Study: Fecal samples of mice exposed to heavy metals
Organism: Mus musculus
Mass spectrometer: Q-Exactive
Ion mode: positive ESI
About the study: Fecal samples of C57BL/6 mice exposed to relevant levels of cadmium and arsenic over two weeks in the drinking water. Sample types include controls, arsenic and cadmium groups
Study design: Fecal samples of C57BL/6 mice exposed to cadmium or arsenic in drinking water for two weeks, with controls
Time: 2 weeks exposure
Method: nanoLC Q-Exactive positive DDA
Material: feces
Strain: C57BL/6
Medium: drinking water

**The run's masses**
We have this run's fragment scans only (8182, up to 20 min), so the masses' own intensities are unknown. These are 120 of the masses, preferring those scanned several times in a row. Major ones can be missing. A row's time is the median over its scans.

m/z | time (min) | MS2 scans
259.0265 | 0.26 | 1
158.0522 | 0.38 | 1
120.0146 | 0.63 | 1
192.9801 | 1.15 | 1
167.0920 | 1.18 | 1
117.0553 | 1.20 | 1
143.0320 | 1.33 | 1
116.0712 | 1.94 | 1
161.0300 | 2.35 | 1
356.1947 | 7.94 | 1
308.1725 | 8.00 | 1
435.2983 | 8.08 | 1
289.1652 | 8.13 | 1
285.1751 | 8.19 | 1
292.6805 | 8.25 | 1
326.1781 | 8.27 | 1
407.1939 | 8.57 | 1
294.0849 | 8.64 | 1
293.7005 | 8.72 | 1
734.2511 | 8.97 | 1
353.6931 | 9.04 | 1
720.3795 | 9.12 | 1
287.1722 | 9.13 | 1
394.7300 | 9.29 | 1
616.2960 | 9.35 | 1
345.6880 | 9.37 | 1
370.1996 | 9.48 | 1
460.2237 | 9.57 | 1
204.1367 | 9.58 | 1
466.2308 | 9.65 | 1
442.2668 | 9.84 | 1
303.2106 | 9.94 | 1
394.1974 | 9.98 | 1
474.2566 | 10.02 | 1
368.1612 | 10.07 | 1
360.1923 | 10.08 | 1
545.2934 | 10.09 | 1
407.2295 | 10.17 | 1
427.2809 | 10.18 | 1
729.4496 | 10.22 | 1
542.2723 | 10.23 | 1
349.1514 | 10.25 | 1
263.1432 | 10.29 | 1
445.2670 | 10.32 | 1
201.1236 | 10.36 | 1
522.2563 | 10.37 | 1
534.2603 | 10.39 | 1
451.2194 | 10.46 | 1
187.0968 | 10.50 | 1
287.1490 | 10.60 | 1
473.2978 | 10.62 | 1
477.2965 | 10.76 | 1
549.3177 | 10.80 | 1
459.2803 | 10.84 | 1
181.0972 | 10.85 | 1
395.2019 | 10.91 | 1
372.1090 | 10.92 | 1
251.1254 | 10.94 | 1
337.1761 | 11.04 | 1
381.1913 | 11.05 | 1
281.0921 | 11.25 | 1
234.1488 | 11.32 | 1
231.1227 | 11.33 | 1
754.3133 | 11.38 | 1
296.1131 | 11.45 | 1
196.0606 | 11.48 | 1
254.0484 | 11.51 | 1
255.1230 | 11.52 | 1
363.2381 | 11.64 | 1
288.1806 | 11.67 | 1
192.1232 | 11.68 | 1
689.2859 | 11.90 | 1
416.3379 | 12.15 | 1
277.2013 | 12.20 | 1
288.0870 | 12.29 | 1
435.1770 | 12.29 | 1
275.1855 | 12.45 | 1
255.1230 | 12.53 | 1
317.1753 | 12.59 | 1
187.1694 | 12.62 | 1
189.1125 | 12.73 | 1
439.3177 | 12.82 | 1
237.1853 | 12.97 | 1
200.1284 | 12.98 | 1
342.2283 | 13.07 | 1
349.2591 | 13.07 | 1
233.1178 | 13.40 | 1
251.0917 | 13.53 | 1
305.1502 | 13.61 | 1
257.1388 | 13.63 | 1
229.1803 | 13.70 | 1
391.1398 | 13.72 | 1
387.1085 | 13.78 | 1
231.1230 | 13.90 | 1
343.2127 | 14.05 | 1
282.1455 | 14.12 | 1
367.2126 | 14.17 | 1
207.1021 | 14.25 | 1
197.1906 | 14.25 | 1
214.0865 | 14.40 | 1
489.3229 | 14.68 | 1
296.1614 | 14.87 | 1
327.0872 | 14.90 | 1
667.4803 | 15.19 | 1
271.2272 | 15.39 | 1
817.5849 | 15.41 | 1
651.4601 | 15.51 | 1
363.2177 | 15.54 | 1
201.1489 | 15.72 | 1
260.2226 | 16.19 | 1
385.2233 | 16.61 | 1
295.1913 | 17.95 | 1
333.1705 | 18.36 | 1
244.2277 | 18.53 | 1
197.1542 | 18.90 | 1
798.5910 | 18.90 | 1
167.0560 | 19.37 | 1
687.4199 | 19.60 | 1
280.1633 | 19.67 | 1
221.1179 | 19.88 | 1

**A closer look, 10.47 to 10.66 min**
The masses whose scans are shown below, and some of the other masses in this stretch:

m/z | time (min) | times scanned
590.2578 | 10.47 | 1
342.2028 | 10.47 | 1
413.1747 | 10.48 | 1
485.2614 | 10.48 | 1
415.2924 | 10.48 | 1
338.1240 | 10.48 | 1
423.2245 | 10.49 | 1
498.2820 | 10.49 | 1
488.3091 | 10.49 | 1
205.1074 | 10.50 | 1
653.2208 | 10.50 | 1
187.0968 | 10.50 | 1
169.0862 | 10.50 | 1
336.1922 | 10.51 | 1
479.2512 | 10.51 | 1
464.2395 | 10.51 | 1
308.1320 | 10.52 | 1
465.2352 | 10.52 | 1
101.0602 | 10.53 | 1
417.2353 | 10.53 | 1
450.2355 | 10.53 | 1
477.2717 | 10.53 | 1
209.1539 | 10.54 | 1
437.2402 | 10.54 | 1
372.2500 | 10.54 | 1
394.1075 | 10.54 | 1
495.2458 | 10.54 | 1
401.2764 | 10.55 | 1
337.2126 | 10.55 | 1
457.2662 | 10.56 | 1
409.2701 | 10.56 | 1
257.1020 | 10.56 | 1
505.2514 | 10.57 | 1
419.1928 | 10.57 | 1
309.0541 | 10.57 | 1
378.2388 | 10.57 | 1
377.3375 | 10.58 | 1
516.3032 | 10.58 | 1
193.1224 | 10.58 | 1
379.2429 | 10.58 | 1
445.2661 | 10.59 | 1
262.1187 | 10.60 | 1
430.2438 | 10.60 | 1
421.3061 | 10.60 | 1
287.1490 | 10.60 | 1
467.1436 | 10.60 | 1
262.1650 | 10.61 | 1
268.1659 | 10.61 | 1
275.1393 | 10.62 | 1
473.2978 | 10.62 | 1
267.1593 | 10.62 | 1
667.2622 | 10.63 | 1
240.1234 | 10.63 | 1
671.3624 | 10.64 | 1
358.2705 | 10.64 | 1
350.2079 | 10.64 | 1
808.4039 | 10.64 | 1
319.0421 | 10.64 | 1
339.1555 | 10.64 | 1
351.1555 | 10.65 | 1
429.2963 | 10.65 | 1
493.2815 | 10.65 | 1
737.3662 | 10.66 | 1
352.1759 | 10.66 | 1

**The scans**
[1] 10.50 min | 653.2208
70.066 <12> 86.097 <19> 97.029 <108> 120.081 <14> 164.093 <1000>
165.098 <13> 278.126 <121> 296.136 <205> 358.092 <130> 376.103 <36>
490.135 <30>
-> Tentatively CN(C)c1ncnc2c1ncn2C1OC(COP(=O)(O)OCC2OC(n3cnc4c(N(C)C)ncnc43)C(O)C2O)C(O)C1O or a related isomer (C24H33N10O10P, [M+H]+). Likely class: Purine nucleotides.
Fragment ions:
- 97.029 = C5H5O2+
Chance of each structure for C24H33N10O10P [M+H]+:
- CN(C)c1ncnc2c1ncn2C1OC(COP(=O)(O)OCC2OC(n3cnc4c(N(C)C)ncnc43)C(O)C2O)C(O)C1O: 35%
- CN(C)c1ncnc2c1ncn2C1OC(COP(=O)(O)OC2C(CO)OC(n3cnc4c(N(C)C)ncnc43)C2O)C(O)C1O (in silico): 5%
- CN(C)c1ncnc2c1ncn2C1OC(COP(=O)(O)OC2C(O)C(CO)OC2n2cnc3c(N(C)C)ncnc32)C(O)C1O (in silico): 5%
- something else: 55%

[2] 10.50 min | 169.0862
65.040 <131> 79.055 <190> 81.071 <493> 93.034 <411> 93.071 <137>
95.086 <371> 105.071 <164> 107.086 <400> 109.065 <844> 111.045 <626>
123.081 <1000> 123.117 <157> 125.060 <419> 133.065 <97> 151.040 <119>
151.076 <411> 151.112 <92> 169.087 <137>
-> Ion formula C9H13O3+; adduct and structure open.
Fragment ions:
- 65.040 = C5H5+
- 79.055 = C6H7+ (loss of C3H6O3)
- 81.071 = C6H9+ (loss of C3H4O3)
- 93.034 = C6H5O+ (loss of C3H8O2)
- 93.071 = C7H9+ (loss of C2H4O3)
- 95.086 = C7H11+ (loss of C2H2O3)
- 105.071 = C8H9+ (loss of CH2O2 + H2O)
- 107.086 = C8H11+ (loss of CH2O3)
- 109.065 = C7H9O+ (loss of C2H4O2)
- 111.045 = C6H7O2+ (loss of C3H6O)
- 123.081 = C8H11O+ (loss of CH2O2)
- 125.060 = C7H9O2+ (loss of C2H4O)
- 133.065 = C9H9O+ (loss of 2 H2O)
- 151.076 = C9H11O2+ (loss of H2O)
- 169.087 = C9H13O3+ (precursor)
Chance of each structure for C9H12O3 [M+H]+:
- 3-methyl-2-(3-oxobutyl)-2H-furan-5-one, CC(=O)CCC1OC(=O)C=C1C: 9%
- Epoxyoxophorone, CC1(C)CC(=O)C2OC2(C)C1=O: 4%
- 2-(3-oxobutyl)cyclopentane-1,3-dione, CC(=O)CCC1C(=O)CCC1=O: 3%
- CC(=O)CCC1=C(C)COC1=O (in silico): 3%
- something else: 81%

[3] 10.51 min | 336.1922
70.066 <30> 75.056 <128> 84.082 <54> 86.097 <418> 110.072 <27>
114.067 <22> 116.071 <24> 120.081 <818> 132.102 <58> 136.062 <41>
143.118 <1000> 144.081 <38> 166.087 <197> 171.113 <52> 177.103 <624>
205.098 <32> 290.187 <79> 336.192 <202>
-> Tentatively Gly-Leu-Phe, CC(C)CC(NC(=O)CN)C(=O)NC(Cc1ccccc1)C(=O)O or a related isomer (C17H25N3O4, [M+H]+).
Fragment ions:
- 75.056 = C2H7N2O+
- 84.082 = C5H10N+
- 86.097 = C5H12N+
- 120.081 = C8H10N+
- 132.102 = C6H14NO2+
- 143.118 = C7H15N2O+
- 166.087 = C9H12NO2+
- 171.113 = C8H15N2O2+
- 177.103 = C10H13N2O+
- 290.187 = C16H24N3O2+ (loss of CH2O2)
- 336.192 = C17H26N3O4+ (precursor)
Chance of each structure for C17H25N3O4 [M+H]+:
- Gly-Leu-Phe, CC(C)CC(NC(=O)CN)C(=O)NC(Cc1ccccc1)C(=O)O: 15%
- Gly-Phe-Leu, CC(C)CC(NC(=O)C(Cc1ccccc1)NC(=O)CN)C(=O)O: 5%
- Gly-Phe-Ile, CCC(C)C(NC(=O)C(Cc1ccccc1)NC(=O)CN)C(=O)O: 5%
- Gly-Ile-Phe, CCC(C)C(NC(=O)CN)C(=O)NC(Cc1ccccc1)C(=O)O: 5%
- something else: 70%

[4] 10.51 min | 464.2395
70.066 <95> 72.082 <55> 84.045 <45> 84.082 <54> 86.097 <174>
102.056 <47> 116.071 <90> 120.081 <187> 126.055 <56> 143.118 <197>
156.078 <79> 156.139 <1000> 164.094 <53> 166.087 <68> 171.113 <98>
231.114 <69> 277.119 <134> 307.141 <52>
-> Ion formula probably C21H35N3NaO7+. This ion alone may not settle the call.
Fragment ions:
- 70.066 = C4H8N+
- 72.082 = C4H10N+
- 84.045 = C4H6NO+
- 84.082 = C5H10N+
- 86.097 = C5H12N+
- 102.056 = C4H8NO2+
- 116.071 = C5H10NO2+
- 120.081 = C8H10N+
- 126.055 = C6H8NO2+
- 143.118 = C7H15N2O+
- 156.078 = C6H10N3O2+
- 156.139 = C9H18NO+
- 166.087 = C9H12NO2+
- 171.113 = C8H15N2O2+
- 231.114 = C13H15N2O2+
- 277.119 = C14H17N2O4+

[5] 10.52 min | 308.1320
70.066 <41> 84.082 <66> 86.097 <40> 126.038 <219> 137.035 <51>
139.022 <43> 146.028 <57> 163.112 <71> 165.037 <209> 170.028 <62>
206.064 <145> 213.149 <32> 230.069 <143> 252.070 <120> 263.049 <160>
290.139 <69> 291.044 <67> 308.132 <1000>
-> Mass differences fit C4H8 to 252.070. Fragments with one fitting formula: 86.097 C5H12N+, 84.082 C5H10N+, 70.066 C4H8N+.

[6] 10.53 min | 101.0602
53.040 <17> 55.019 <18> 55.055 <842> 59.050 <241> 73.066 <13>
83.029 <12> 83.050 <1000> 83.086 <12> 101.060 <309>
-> Ion formula C5H9O2+; adduct and structure open. May be an in-source fragment.
Fragment ions:
- 55.055 = C4H7+ (loss of CH2O2)
- 59.050 = C3H7O+ (loss of C2H2O)
- 83.050 = C5H7O+ (loss of H2O)
- 101.060 = C5H9O2+ (precursor)

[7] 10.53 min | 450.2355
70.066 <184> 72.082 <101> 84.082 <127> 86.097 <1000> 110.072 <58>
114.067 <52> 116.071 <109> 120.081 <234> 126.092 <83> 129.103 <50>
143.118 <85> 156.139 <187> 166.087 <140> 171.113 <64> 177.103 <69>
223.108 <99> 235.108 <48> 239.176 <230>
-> Ion formula C21H32N5O6+; adduct and structure open. Likely class: Polypeptides.
Fragment ions:
- 70.066 = C4H8N+
- 72.082 = C4H10N+
- 84.082 = C5H10N+
- 86.097 = C5H12N+
- 110.072 = C5H8N3+
- 114.067 = C4H8N3O+
- 116.071 = C5H10NO2+
- 120.081 = C8H10N+
- 126.092 = C7H12NO+
- 129.103 = C6H13N2O+
- 143.118 = C7H15N2O+
- 156.139 = C9H18NO+
- 166.087 = C9H12NO2+
- 171.113 = C8H15N2O2+
- 177.103 = C10H13N2O+
- 223.108 = C11H15N2O3+
- 235.108 = C12H15N2O3+
- 239.176 = C13H23N2O2+

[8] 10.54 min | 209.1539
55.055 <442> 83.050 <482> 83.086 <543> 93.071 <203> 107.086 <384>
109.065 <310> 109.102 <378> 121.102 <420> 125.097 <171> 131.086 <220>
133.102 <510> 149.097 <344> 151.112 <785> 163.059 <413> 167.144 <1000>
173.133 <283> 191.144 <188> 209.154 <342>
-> Ion formula C13H21O2+; adduct and structure open.
Fragment ions:
- 55.055 = C4H7+
- 83.050 = C5H7O+
- 83.086 = C6H11+
- 93.071 = C7H9+
- 107.086 = C8H11+
- 109.065 = C7H9O+
- 109.102 = C8H13+
- 121.102 = C9H13+ (loss of C4H8O2)
- 125.097 = C8H13O+ (loss of C5H8O)
- 131.086 = C10H11+
- 133.102 = C10H13+ (loss of C3H8O2)
- 149.097 = C10H13O+ (loss of C3H8O)
- 151.112 = C10H15O+ (loss of C3H6O)
- 167.144 = C11H19O+ (loss of C2H2O)
- 173.133 = C13H17+ (loss of 2 H2O)
- 191.144 = C13H19O+ (loss of H2O)
- 209.154 = C13H21O2+ (precursor)

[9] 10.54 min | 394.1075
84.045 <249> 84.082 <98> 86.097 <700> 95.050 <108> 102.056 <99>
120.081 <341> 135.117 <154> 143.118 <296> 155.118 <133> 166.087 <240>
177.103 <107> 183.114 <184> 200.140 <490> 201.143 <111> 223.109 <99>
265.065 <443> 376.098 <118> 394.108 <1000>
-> Ion formula probably C17H20N3O6S+.
Fragment ions:
- 84.045 = C4H6NO+
- 84.082 = C5H10N+
- 86.097 = C5H12N+
- 95.050 = C6H7O+
- 102.056 = C4H8NO2+
- 120.081 = C8H10N+
- 135.117 = C10H15+
- 143.118 = C7H15N2O+
- 155.118 = C8H15N2O+
- 166.087 = C9H12NO2+
- 177.103 = C10H13N2O+
- 183.114 = C9H15N2O2+
- 223.109 = C11H15N2O3+
- 265.065 = C12H13N2O3S+
- 376.098 = C17H18N3O5S+ (loss of H2O)
- 394.108 = C17H20N3O6S+ (precursor)

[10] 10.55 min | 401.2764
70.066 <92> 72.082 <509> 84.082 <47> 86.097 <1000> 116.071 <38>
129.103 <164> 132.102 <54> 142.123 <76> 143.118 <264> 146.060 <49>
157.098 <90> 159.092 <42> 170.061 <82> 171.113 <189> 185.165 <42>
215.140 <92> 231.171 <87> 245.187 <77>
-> C19H37N4O5+; most likely C19H36N4O5 as [M+H]+. No structure assigned.
Fragment ions:
- 70.066 = C4H8N+
- 72.082 = C4H10N+
- 84.082 = C5H10N+
- 86.097 = C5H12N+
- 129.103 = C6H13N2O+
- 132.102 = C6H14NO2+
- 142.123 = C8H16NO+
- 143.118 = C7H15N2O+
- 146.060 = C9H8NO+
- 157.098 = C7H13N2O2+
- 159.092 = C10H11N2+
- 170.061 = C11H8NO+
- 171.113 = C8H15N2O2+
- 185.165 = C10H21N2O+
- 215.140 = C10H19N2O3+
- 231.171 = C11H23N2O3+
- 245.187 = C12H25N2O3+

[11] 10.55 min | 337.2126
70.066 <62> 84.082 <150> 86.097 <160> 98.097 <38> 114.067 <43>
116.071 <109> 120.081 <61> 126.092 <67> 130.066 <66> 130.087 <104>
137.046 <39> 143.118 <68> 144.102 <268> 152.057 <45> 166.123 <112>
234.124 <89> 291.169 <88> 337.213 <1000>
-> Ion formula probably C18H29N2O4+.
Fragment ions:
- 70.066 = C4H8N+
- 84.082 = C5H10N+
- 86.097 = C5H12N+
- 98.097 = C6H12N+
- 116.071 = C5H10NO2+
- 120.081 = C8H10N+
- 126.092 = C7H12NO+
- 130.066 = C9H8N+
- 130.087 = C6H12NO2+
- 143.118 = C7H15N2O+
- 144.102 = C7H14NO2+
- 166.123 = C10H16NO+
- 337.213 = C18H29N2O4+ (precursor)

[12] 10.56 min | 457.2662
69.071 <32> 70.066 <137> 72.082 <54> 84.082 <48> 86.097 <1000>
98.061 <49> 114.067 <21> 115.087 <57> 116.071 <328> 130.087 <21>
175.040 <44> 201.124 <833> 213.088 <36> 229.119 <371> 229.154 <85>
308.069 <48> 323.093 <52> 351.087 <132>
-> C21H37N4O7+; most likely C21H36N4O7 as [M+H]+. No structure assigned.
Fragment ions:
- 70.066 = C4H8N+
- 72.082 = C4H10N+
- 84.082 = C5H10N+
- 86.097 = C5H12N+
- 98.061 = C5H8NO+
- 115.087 = C5H11N2O+
- 116.071 = C5H10NO2+
- 175.040 = C10H7O3+
- 201.124 = C9H17N2O3+
- 229.119 = C10H17N2O4+

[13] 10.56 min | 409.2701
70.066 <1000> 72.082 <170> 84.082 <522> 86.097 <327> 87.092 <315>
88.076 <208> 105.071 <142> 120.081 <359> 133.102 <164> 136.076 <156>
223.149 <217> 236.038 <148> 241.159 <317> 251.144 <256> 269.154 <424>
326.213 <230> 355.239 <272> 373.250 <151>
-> Ion formula probably C22H37N2O5+. A better scan would help confirm this.
Fragment ions:
- 70.066 = C4H8N+
- 72.082 = C4H10N+
- 84.082 = C5H10N+
- 86.097 = C5H12N+
- 87.092 = C4H11N2+
- 88.076 = C4H10NO+
- 105.071 = C8H9+
- 120.081 = C8H10N+
- 133.102 = C10H13+
- 136.076 = C8H10NO+
- 223.149 = C17H19+
- 326.213 = C21H28NO2+
- 355.239 = C22H31N2O2+ (loss of 3 H2O)
- 373.250 = C22H33N2O3+ (loss of 2 H2O)

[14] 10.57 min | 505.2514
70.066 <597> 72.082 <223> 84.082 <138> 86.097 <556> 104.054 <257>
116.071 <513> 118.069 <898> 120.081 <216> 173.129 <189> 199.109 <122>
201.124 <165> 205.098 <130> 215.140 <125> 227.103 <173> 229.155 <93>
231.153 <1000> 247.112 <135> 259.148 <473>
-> Fragments with one fitting formula: 120.081 C8H10N+, 116.071 C5H10NO2+, 86.097 C5H12N+, 84.082 C5H10N+, 72.082 C4H10N+, 70.066 C4H8N+.

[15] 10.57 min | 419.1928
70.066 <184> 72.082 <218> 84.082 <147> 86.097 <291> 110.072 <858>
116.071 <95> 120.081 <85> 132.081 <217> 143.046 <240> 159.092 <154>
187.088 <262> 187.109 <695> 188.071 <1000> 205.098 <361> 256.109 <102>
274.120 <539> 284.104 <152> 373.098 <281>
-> Tentatively CC(C)C(N)C(=O)NC(Cc1c[nH]c2ccccc12)C(=O)NC(CC(=O)O)C(=O)O or a related isomer (C20H26N4O6, [M+H]+).
Fragment ions:
- 70.066 = C4H8N+
- 72.082 = C4H10N+
- 84.082 = C5H10N+
- 86.097 = C5H12N+
- 110.072 = C5H8N3+
- 116.071 = C5H10NO2+
- 120.081 = C8H10N+
- 132.081 = C9H10N+
- 143.046 = C5H7N2O3+
- 159.092 = C10H11N2+
- 187.088 = C11H11N2O+
- 187.109 = C8H15N2O3+
- 188.071 = C11H10NO2+
- 205.098 = C11H13N2O2+
- 256.109 = C14H14N3O2+
- 274.120 = C14H16N3O3+
- 284.104 = C15H14N3O3+

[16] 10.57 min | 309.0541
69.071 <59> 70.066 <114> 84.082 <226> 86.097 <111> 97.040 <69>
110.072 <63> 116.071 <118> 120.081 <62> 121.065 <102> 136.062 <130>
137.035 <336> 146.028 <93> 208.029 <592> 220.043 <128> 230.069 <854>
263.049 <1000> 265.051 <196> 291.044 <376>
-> Ion formula probably C13H13N2O5S+.
Fragment ions:
- 69.071 = C5H9+
- 70.066 = C4H8N+
- 97.040 = C4H5N2O+
- 120.081 = C8H10N+
- 121.065 = C8H9O+
- 137.035 = C6H5N2O2+
- 146.028 = C5H8NO2S+
- 220.043 = C11H10NO2S+ (loss of C2H3NO3)
- 230.069 = C12H10N2O3+•
- 263.049 = C12H11N2O3S+ (loss of CH2O2)
- 291.044 = C13H11N2O4S+ (loss of H2O)

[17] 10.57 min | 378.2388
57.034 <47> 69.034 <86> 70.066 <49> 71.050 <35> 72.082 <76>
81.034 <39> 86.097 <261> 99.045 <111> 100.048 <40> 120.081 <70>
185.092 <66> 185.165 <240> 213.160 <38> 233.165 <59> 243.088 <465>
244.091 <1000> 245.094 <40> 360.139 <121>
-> Ion formula C20H32N3O4+; adduct and structure open.

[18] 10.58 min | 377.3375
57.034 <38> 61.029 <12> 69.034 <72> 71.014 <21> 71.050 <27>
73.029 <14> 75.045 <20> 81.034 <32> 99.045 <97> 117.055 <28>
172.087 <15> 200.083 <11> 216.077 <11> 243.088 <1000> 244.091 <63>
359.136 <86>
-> Fragments with one fitting formula: 99.045 C5H7O2+, 69.034 C4H5O+.

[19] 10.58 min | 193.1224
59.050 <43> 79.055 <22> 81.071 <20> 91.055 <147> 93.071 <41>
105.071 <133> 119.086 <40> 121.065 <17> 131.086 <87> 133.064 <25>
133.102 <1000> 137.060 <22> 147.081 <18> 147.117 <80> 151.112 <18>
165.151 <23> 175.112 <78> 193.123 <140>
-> [M+H-H2O]+ of C12H18O3, probably Jasmonic acid, CCC=CCC1C(=O)CCC1CC(=O)O.
Fragment ions:
- 59.050 = C3H7O+
- 91.055 = C7H7+
- 93.071 = C7H9+
- 105.071 = C8H9+ (loss of C4H8O2)
- 119.086 = C9H11+ (loss of C3H6O2)
- 131.086 = C10H11+ (loss of C2H6O2)
- 133.102 = C10H13+ (loss of C2H4O2)
- 147.117 = C11H15+ (loss of CH2O2)
- 175.112 = C12H15O+ (loss of H2O)
- 193.123 = C12H17O2+ (precursor)
Chance of each structure for C12H18O3 [M+H-H2O]+:
- Jasmonic acid, CCC=CCC1C(=O)CCC1CC(=O)O: 74%
- something else: 26%

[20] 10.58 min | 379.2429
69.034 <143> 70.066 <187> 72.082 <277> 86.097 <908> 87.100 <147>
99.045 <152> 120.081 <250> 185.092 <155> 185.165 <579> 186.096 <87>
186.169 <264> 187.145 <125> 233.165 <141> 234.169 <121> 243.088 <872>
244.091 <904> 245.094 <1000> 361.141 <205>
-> Ion formula C20H32N3O4+; adduct and structure open. What was isolated is the M+1 isotope of that ion.

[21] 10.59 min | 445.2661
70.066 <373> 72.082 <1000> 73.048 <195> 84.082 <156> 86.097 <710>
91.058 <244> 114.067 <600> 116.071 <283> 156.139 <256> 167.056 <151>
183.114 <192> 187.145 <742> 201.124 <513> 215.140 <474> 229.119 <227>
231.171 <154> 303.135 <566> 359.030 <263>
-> Fragments with one fitting formula: 116.071 C5H10NO2+, 114.067 C4H8N3O+, 86.097 C5H12N+, 84.082 C5H10N+, 72.082 C4H10N+, 70.066 C4H8N+.

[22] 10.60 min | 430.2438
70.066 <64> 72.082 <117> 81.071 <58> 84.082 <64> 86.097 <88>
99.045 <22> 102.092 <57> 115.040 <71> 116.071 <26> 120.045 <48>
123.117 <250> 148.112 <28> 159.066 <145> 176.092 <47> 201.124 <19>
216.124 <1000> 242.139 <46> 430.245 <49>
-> [M+H]+ of C21H35NO8, probably COC(=O)CCC(=O)OCCN1C(C)(C)CC(OC(=O)CCC(=O)OC)CC1(C)C.
Fragment ions:
- 70.066 = C4H8N+
- 72.082 = C4H10N+
- 81.071 = C6H9+
- 84.082 = C5H10N+ tetrahydropyridinium (piperidine type)
- 86.097 = C5H12N+
- 102.092 = C5H12NO+
- 115.040 = C5H7O3+ from *C(=O)CCC(=O)OC
- 120.045 = C7H6NO+
- 123.117 = C9H15+
- 159.066 = C7H11O4+ from *CCOC(=O)CCC(=O)OC
- 176.092 = C7H14NO4+
- 216.124 = C10H18NO4+
- 242.139 = C12H20NO4+
- 430.245 = C21H36NO8+ (precursor)
Chance of each structure for C21H35NO8 [M+H]+:
- COC(=O)CCC(=O)OCCN1C(C)(C)CC(OC(=O)CCC(=O)OC)CC1(C)C: 76%
- something else: 24%

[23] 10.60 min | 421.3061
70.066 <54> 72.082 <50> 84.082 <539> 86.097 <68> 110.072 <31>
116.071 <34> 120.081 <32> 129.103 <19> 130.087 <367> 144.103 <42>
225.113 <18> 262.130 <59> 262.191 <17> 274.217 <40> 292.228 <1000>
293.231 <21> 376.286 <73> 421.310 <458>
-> Ion formula probably C24H41N2O4+.
Fragment ions:
- 70.066 = C4H8N+
- 72.082 = C4H10N+
- 84.082 = C5H10N+
- 86.097 = C5H12N+
- 130.087 = C6H12NO2+
- 144.103 = C7H14NO2+
- 292.228 = C18H30NO2+
- 376.286 = C23H38NO3+ (loss of CH3NO)
- 421.310 = C24H41N2O4+ (precursor)

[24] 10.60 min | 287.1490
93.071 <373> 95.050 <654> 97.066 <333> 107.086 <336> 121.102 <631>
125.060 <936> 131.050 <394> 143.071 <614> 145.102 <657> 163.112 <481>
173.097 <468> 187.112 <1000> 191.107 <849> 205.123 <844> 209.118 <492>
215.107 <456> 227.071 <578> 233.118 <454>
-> Mass differences fit 3 H2O to 233.118, C6H12O6 to 107.086. Fragments with one fitting formula: 125.060 C7H9O2+, 121.102 C9H13+, 107.086 C8H11+, 97.066 C6H9O+, 95.050 C6H7O+, 93.071 C7H9+.

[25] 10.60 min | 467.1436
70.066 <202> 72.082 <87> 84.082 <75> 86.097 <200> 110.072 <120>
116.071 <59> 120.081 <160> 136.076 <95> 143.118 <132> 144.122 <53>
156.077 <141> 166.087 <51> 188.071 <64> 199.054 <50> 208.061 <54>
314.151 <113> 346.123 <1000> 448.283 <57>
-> Ion formula probably C20H27N4O5S2+.
Fragment ions:
- 70.066 = C4H8N+
- 72.082 = C4H10N+
- 84.082 = C5H10N+
- 86.097 = C5H12N+
- 110.072 = C5H8N3+
- 116.071 = C5H10NO2+
- 120.081 = C8H10N+
- 136.076 = C8H10NO+
- 143.118 = C7H15N2O+
- 156.077 = C6H10N3O2+
- 166.087 = C9H12NO2+
- 188.071 = C11H10NO2+
- 208.061 = C10H10NO4+
- 314.151 = C17H20N3O3+
- 346.123 = C17H20N3O3S+

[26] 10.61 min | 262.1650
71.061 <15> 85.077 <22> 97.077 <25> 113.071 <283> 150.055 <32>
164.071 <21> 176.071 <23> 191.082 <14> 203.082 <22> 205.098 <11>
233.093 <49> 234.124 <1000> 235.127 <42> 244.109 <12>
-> Ion formula probably C12H24NO5+. A better scan would help confirm this. Some main peaks are unassigned, so the spectrum may be mixed.

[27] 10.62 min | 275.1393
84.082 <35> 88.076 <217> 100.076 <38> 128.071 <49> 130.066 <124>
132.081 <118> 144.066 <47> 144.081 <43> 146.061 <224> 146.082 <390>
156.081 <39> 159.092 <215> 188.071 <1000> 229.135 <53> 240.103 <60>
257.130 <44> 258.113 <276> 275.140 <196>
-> Ion formula probably C15H19N2O3+. A better scan would help confirm this.
Fragment ions:
- 88.076 = C4H10NO+
- 128.071 = C6H10NO2+
- 130.066 = C9H8N+
- 132.081 = C9H10N+
- 144.066 = C6H10NO3+
- 144.081 = C10H10N+
- 146.061 = C9H8NO+
- 146.082 = C6H12NO3+
- 159.092 = C10H11N2+
- 188.071 = C11H10NO2+ (loss of C4H9NO)
- 229.135 = C14H17N2O+ (loss of CH2O2)
- 240.103 = C15H14NO2+ (loss of H2O + NH3)
- 257.130 = C15H17N2O2+ (loss of H2O)
- 258.113 = C15H16NO3+ (loss of NH3)
- 275.140 = C15H19N2O3+ (precursor)

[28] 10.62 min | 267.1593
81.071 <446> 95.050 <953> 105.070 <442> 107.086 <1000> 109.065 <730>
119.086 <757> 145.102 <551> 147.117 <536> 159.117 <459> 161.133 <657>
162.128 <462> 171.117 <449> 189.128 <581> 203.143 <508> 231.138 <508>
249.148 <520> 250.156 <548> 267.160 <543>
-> Mass differences fit H2O to 249.148, 2 H2O to 231.138, CH2O2 + H2O to 203.143. Fragments with one fitting formula: 162.128 C11H16N+, 161.133 C12H17+, 159.117 C12H15+, 147.117 C11H15+, 145.102 C11H13+, 119.086 C9H11+, 109.065 C7H9O+, 107.086 C8H11+, 105.070 C8H9+, 95.050 C6H7O+, 81.071 C6H9+.

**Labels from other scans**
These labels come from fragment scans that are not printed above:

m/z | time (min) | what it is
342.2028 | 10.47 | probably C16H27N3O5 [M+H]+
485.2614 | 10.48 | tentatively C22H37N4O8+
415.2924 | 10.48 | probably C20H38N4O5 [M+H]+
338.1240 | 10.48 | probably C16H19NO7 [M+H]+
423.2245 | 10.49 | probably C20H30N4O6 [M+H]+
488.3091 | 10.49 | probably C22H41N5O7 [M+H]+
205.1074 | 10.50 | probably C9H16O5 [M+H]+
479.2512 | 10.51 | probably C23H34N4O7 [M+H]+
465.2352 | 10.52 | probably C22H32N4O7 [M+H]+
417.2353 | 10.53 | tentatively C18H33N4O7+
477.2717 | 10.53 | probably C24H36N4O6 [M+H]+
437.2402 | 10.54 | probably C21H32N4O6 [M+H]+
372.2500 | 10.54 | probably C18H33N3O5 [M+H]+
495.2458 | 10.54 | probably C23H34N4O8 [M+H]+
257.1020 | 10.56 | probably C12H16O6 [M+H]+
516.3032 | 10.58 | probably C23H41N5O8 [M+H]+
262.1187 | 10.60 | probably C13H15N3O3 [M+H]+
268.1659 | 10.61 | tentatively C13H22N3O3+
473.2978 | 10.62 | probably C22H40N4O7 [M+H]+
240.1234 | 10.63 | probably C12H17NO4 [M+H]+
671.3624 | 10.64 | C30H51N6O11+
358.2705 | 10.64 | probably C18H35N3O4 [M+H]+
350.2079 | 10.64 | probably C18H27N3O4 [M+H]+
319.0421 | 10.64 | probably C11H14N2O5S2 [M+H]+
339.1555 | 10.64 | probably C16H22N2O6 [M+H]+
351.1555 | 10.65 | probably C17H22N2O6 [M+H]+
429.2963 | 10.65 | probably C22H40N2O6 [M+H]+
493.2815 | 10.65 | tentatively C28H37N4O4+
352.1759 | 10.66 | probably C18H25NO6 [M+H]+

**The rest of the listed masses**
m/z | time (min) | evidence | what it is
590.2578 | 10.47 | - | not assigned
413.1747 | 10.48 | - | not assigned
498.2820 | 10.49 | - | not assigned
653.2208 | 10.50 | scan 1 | tentatively CN(C)c1ncnc2c1ncn2C1OC(COP(=O)(O)OCC2OC(n3cnc4c(N(C)C)ncnc43)C(O)C2O)C(O)C1O or an isomer, C24H33N10O10P [M+H]+
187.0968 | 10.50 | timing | probably [M+H-H2O]+ of the molecule that gives 205.1074 (C9H16O5)
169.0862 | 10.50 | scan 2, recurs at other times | C9H13O3+ (perhaps background, or a peak's tail)
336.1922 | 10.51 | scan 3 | tentatively Gly-Leu-Phe or an isomer, C17H25N3O4 [M+H]+
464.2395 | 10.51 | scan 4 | tentatively C21H35N3NaO7+
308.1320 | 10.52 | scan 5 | not assigned
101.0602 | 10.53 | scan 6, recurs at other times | C5H9O2+ (perhaps background, or a peak's tail)
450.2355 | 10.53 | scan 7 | C21H32N5O6+
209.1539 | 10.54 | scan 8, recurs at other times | C13H21O2+ (perhaps background, or a peak's tail)
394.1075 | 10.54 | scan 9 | tentatively C17H20N3O6S+
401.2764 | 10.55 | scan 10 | probably C19H36N4O5 [M+H]+
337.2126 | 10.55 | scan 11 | tentatively C18H29N2O4+
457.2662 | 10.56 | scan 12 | probably C21H36N4O7 [M+H]+
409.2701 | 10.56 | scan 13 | tentatively C22H37N2O5+
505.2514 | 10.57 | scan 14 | not assigned
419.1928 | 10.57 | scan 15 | tentatively CC(C)C(N)C(=O)NC(Cc1c[nH]c2ccccc12)C(=O)NC(CC(=O)O)C(=O)O or an isomer, C20H26N4O6 [M+H]+
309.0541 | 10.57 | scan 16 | tentatively C13H13N2O5S+
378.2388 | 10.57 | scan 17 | probably C20H32N3O4+
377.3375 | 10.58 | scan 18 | not assigned
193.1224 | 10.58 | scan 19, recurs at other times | likely Jasmonic acid, C12H18O3 [M+H-H2O]+ (perhaps background, or a peak's tail)
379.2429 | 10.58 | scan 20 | perhaps an isotope peak of C20H32N3O4+
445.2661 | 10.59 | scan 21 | not assigned
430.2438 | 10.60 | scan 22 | likely COC(=O)CCC(=O)OCCN1C(C)(C)CC(OC(=O)CCC(=O)OC)CC1(C)C, C21H35NO8 [M+H]+, usually a lab contaminant
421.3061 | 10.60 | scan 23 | tentatively C24H41N2O4+
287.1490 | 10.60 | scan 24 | not assigned
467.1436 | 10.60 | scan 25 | tentatively C20H27N4O5S2+
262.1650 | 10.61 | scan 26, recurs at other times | tentatively C12H24NO5+ (the spectrum may be mixed) (perhaps background, or a peak's tail)
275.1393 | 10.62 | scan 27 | tentatively C15H19N2O3+
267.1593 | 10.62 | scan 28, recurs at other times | not assigned (perhaps background, or a peak's tail)
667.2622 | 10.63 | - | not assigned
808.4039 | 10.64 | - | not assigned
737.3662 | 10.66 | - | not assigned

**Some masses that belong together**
- At 10.50 min, 2 masses probably come from one molecule, C9H16O5: 205.1074 [M+H]+ and 187.0968 [M+H-H2O]+.